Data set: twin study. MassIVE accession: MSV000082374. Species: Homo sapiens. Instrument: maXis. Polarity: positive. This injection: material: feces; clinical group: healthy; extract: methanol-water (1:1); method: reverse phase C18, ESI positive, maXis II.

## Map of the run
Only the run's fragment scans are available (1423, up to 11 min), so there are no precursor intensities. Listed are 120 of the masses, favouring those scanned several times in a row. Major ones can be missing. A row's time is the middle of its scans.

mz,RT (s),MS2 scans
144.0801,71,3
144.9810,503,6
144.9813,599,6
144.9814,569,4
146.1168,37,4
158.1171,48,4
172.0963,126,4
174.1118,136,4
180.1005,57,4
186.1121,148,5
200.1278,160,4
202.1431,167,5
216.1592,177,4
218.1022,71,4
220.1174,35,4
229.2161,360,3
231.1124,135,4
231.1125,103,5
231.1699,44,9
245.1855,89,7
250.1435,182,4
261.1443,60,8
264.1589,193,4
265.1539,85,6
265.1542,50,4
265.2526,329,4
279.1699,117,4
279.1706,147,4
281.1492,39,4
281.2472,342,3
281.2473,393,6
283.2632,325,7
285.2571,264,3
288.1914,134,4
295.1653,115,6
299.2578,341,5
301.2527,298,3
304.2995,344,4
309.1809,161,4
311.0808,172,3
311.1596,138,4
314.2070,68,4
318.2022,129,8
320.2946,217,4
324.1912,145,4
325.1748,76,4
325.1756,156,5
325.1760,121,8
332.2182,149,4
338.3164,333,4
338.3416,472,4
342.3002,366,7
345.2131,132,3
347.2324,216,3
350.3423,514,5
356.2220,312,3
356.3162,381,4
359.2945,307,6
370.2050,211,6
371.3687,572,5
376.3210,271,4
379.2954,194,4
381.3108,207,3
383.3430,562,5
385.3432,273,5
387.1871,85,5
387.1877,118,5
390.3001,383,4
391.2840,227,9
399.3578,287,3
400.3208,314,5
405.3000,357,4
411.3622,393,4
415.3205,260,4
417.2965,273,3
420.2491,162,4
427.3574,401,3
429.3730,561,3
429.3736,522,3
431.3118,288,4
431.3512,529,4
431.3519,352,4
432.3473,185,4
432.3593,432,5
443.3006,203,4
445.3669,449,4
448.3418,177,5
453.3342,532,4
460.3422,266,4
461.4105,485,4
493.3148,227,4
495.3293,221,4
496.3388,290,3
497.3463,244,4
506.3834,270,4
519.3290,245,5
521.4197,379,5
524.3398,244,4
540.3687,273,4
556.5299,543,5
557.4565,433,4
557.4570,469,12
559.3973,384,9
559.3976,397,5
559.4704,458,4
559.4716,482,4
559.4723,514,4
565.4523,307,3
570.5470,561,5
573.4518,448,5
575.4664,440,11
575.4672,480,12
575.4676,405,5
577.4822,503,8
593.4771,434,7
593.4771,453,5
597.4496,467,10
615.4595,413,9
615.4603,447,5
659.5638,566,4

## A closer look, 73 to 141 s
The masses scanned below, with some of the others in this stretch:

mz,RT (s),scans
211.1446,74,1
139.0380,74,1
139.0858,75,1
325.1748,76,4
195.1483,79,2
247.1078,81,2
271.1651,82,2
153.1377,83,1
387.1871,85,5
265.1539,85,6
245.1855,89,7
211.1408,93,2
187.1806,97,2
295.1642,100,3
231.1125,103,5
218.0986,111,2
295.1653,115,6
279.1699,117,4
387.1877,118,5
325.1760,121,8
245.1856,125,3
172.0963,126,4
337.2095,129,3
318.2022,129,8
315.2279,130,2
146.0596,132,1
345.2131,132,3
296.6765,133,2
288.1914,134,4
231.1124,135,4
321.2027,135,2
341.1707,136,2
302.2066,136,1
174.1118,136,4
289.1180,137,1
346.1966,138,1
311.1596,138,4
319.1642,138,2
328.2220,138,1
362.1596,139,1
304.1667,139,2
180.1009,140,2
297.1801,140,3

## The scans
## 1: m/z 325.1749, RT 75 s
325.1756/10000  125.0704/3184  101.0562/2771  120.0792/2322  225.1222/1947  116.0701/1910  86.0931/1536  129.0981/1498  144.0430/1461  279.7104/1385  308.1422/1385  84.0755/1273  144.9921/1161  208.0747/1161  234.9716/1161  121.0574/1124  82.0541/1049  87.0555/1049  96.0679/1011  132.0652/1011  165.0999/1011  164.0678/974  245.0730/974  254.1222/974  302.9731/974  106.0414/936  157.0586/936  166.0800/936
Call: By mass alone: 132.0652 C5H10NO3+, 125.0704 C6H9N2O+, 116.0701 C5H10NO2+.

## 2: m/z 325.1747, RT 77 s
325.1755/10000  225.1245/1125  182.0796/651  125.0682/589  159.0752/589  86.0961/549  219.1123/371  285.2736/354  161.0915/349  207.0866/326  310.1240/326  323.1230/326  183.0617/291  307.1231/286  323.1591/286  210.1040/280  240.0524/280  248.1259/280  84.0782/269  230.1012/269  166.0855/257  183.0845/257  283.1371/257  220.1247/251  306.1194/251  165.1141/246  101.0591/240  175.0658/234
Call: By mass alone: 166.0855 C9H12NO2+, 161.0915 C6H13N2O3+, 159.0752 C6H11N2O3+, 101.0591 C5H9O2+, 86.0961 C5H12N+. Often a marker: 86.0961 (leucine or isoleucine immonium); isomers are possible.

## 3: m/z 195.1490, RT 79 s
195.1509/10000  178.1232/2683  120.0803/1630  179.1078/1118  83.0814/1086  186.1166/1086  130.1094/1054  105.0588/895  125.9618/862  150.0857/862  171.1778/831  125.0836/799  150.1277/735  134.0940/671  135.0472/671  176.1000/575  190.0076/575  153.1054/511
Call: Losses from the precursor: CH3NO to 150.1277. By mass alone: 120.0803 C8H10N+. Often a marker: 120.0803 (phenylalanine immonium); isomers are possible.

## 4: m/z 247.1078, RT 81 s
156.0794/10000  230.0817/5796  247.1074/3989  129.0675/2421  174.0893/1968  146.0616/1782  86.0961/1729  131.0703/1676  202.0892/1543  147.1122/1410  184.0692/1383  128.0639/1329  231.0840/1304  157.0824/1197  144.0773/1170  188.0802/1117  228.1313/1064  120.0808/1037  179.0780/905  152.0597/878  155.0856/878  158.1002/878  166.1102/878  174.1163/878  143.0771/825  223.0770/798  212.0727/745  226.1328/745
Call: Ion formula probably C13H15N2O3+.

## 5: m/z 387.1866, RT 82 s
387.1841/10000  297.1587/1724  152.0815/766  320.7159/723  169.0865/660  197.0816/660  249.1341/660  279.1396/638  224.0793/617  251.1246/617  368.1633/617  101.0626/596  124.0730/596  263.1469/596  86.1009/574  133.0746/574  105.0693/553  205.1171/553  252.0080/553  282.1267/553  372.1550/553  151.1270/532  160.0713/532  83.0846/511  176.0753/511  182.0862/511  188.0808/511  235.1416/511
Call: By mass alone: 105.0693 C8H9+, 83.0846 C6H11+.

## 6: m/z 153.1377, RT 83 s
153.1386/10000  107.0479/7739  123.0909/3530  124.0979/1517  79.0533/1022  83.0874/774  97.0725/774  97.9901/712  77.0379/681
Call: By mass alone: 123.0909 C7H11N2+, 79.0533 C6H7+.

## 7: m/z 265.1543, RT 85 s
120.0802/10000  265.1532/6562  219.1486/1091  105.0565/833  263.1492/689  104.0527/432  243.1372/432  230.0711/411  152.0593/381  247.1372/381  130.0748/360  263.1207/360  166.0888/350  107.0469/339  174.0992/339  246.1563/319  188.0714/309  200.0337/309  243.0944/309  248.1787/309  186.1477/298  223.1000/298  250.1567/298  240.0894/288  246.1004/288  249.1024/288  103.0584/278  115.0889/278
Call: Ion C14H21N2O3+, likely [M+H]+ of C14H20N2O3; structure open. Confidence 0.93.
Peaks: 120.0802 = C8H10N+ (C6H11NO3 lost); 219.1486 = C13H19N2O+ (CH2O2 lost); 265.1532 = precursor

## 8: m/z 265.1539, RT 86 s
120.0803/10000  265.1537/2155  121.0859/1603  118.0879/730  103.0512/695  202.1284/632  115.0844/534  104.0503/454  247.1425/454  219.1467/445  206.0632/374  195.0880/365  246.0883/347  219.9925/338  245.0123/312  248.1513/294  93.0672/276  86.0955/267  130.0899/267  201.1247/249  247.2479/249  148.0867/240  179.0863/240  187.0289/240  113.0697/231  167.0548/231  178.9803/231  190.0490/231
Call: Ion C14H21N2O3+, likely [M+H]+ of C14H20N2O3; structure open. This scan alone may not settle the call. Confidence 0.87.
Peaks: 120.0803 = C8H10N+ (C6H11NO3 lost); 247.1425 = C14H19N2O2+ (H2O lost); 265.1537 = precursor

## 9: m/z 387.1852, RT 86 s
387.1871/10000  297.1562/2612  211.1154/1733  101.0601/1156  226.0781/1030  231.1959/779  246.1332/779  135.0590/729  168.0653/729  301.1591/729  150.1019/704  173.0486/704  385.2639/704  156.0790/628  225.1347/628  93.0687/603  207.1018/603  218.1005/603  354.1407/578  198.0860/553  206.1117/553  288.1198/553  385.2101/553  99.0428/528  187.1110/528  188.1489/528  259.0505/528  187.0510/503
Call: By mass alone: 150.1019 C8H12N3+, 93.0687 C7H9+.

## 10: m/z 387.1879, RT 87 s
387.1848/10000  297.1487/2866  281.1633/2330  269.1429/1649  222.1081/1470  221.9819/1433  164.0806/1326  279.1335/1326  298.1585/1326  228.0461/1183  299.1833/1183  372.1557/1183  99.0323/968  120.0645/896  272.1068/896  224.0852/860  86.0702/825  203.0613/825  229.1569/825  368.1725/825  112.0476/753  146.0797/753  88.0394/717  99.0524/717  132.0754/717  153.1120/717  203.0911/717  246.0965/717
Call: By mass alone: 153.1120 C7H13N4+, 146.0797 C6H12NO3+, 120.0645 C4H10NO3+, 86.0702 C3H8N3+.

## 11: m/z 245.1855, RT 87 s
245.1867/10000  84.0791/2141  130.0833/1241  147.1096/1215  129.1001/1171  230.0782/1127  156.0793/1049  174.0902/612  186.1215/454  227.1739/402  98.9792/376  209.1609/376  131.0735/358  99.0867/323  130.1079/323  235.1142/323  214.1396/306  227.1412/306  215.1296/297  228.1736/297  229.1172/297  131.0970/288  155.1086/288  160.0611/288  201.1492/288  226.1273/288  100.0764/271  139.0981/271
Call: Losses from the precursor: H2O to 227.1739.

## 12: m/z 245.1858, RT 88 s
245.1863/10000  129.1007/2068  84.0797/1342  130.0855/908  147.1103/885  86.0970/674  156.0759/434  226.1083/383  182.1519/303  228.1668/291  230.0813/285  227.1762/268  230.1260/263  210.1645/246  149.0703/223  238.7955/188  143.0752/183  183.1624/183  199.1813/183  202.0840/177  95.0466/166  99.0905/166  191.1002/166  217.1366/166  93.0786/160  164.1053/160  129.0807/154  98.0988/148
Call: By mass alone: 130.0855 C6H12NO2+, 99.0905 C5H11N2+, 84.0797 C5H10N+. Often a marker: 84.0797 (lysine or pipecolate immonium); isomers are possible.

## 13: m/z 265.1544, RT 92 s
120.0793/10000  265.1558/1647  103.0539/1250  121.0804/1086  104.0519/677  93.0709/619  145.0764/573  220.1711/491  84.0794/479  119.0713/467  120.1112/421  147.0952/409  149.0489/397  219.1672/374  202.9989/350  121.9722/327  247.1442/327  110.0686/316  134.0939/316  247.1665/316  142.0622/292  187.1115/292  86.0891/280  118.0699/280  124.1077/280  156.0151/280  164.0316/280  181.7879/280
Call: Ion C14H21N2O3+, likely [M+H]+ of C14H20N2O3; structure open. Confidence 0.95. Likely class: Carboxylic acids and derivatives.
Candidates for C14H20N2O3 [M+H]+, with the chance of each: Phenylalanylvaline, CC(C)C(NC(=O)C(N)Cc1ccccc1)C(=O)O 0.15; none of these 0.85
Peaks: 84.0794 = C5H10N+ (C9H11NO3 lost); 103.0539 = C8H7+ (C6H14N2O3 lost); 120.0793 = C8H10N+ (C6H11NO3 lost); 265.1558 = precursor

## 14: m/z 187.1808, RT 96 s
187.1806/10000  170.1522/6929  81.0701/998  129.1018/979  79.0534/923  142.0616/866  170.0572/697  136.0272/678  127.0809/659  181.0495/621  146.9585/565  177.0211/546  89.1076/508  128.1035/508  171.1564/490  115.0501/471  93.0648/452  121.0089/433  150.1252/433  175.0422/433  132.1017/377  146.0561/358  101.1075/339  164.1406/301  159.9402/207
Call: Ion formula probably C10H23N2O+. Confidence 0.65.
Peaks: 79.0534 = C6H7+; 81.0701 = C6H9+; 89.1076 = C4H13N2+ (C6H10O lost); 101.1075 = C5H13N2+ (C5H10O lost); 129.1018 = C6H13N2O+ (C4H10 lost); 170.1522 = C10H20NO+ (NH3 lost); 187.1806 = precursor

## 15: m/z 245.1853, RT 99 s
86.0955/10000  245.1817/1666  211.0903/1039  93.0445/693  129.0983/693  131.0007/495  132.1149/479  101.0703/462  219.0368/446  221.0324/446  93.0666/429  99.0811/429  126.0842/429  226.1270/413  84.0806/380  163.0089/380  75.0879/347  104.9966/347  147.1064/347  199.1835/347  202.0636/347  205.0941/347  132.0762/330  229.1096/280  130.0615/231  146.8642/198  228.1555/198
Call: Ion C12H25N2O3+, likely [M+H]+ of C12H24N2O3; structure open. Confidence 0.94. Likely class: Carboxylic acids and derivatives.
Candidates for C12H24N2O3 [M+H]+, with the chance of each: Leucylleucine, CC(C)CC(N)C(=O)NC(CC(C)C)C(=O)O 0.10; H-Leu-Ile-OH, CCC(C)C(NC(=O)C(N)CC(C)C)C(=O)O 0.06; H-Ile-Leu-OH, CCC(C)C(N)C(=O)NC(CC(C)C)C(=O)O 0.03; none of these 0.81
Peaks: 86.0955 = C5H12N+ (C7H13NO3 lost); 93.0445 = C5H5N2+; 101.0703 = C4H9N2O+ (C8H16O2 lost); 245.1817 = precursor

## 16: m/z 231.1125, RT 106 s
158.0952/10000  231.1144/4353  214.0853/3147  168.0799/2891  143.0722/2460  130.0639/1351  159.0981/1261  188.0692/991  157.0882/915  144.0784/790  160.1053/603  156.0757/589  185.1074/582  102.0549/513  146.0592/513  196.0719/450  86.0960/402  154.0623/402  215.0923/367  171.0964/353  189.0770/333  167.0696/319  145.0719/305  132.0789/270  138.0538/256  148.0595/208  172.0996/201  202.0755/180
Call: C13H14N2O2, [M+H]+: Tetrahydroharman-3-carboxylic acid or an isomer (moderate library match). CC1NC(C(=O)O)Cc2c1[nH]c1ccccc21. Compound class: Alkaloids and derivatives > Harmala alkaloids.
Peaks: 102.0549 = C4H8NO2+ (C9H7N lost); 130.0639 = C9H8N+ (C4H7NO2 lost); 143.0722 = C10H9N+•; 146.0592 = C9H8NO+ (C4H7NO lost); 158.0952 = C11H12N+ (C2H3NO2 lost); 168.0799 = C12H10N+ (CH5NO2 lost); 188.0692 = C11H10NO2+ (C2H5N lost); 214.0853 = C13H12NO2+ (NH3 lost)

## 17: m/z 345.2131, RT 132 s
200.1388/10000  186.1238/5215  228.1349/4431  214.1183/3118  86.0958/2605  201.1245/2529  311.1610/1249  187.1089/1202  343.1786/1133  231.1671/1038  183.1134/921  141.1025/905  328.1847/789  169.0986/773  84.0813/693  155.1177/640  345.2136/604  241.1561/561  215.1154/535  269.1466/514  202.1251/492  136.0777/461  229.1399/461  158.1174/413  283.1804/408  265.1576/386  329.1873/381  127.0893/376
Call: Ion C15H29N4O5+, likely [M+H]+ of C15H28N4O5; structure open. Confidence 0.95.
Peaks: 86.0958 = C5H12N+; 155.1177 = C8H15N2O+ (C7H14N2O4 lost); 158.1174 = C8H16NO2+ (C7H13N3O3 lost); 187.1089 = C11H13N3+•; 200.1388 = C9H18N3O2+ (C6H11NO3 lost); 201.1245 = C12H15N3+•; 328.1847 = C15H26N3O5+ (NH3 lost); 345.2136 = precursor

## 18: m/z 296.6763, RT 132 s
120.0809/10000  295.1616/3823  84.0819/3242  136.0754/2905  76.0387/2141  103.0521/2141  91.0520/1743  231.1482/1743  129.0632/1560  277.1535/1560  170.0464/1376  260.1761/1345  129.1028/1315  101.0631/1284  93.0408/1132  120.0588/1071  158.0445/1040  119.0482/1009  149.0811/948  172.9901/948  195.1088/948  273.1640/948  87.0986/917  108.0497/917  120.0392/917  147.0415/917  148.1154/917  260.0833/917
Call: By mass alone: 76.0387 C2H6NO2+.

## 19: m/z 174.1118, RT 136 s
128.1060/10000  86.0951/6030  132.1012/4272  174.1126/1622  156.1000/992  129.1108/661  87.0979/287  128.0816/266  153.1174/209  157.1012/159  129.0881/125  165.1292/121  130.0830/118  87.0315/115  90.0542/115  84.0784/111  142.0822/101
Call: Level 2: N-acetyl-l-leucine | C8H15NO3 | [M+H]+ | CC(=O)NC(CC(C)C)C(=O)O A positional isomer or stereoisomer could give the same spectrum.
Peaks: 86.0951 = C5H12N+ (C3H4O3 lost); 128.1060 = C7H14NO+ (CH2O2 lost); 132.1012 = C6H14NO2+ (C2H2O lost); 156.1000 = C8H14NO2+ (H2O lost); 174.1126 = precursor

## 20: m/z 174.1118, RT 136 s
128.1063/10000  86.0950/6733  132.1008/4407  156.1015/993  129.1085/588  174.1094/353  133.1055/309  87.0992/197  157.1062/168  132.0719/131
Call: N-acetyl-l-leucine, C8H15NO3, [M+H]+, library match (level 2). SMILES CC(=O)NC(CC(C)C)C(=O)O Isomers are not excluded.
Peaks: 86.0950 = C5H12N+ (C3H4O3 lost); 128.1063 = C7H14NO+ (CH2O2 lost); 132.1008 = C6H14NO2+ (C2H2O lost); 156.1015 = C8H14NO2+ (H2O lost); 174.1094 = precursor

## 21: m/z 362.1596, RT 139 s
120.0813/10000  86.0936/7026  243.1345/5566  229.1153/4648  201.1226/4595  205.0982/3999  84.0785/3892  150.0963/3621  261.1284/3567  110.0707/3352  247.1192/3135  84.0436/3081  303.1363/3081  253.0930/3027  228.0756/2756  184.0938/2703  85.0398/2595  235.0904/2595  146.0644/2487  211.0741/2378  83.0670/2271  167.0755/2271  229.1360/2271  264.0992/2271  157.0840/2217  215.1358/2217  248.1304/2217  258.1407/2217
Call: By mass alone: 110.0707 C5H8N3+, 84.0436 C4H6NO+. Often a marker: 110.0707 (histidine immonium), 84.0436 (glutamate or glutamine fragment); isomers are possible.

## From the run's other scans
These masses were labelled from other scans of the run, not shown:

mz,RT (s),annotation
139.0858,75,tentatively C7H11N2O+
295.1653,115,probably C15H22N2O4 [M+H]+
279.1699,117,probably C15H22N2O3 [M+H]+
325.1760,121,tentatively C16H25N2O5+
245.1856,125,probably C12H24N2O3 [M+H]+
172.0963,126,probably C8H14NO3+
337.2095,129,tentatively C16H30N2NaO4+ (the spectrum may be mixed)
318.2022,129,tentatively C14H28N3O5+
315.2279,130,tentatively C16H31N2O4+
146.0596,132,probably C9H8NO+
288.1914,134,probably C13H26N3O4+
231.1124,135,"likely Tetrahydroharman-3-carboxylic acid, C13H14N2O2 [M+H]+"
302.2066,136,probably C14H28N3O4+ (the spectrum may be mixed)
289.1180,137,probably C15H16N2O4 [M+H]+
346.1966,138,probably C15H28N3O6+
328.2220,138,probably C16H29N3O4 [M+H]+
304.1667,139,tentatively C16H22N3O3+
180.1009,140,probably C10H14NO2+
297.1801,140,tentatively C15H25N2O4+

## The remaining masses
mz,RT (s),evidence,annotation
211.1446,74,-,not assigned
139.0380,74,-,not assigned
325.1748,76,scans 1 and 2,not assigned
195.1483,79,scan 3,not assigned
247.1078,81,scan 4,tentatively C13H15N2O3+
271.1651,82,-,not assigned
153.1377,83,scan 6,not assigned
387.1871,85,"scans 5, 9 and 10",not assigned
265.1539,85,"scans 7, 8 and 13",probably C14H20N2O3 [M+H]+
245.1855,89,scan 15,probably C12H24N2O3 [M+H]+
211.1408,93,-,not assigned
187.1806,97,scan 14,tentatively C10H23N2O+
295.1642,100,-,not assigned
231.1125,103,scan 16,"tentatively Tetrahydroharman-3-carboxylic acid or an isomer, C13H14N2O2 [M+H]+"
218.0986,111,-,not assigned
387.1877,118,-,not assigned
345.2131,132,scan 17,probably C15H28N4O5 [M+H]+
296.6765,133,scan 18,not assigned
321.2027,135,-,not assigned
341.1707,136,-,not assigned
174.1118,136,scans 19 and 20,"putatively N-acetyl-l-leucine or an isomer, C8H15NO3 [M+H]+"
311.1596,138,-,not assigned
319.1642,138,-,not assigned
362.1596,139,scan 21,not assigned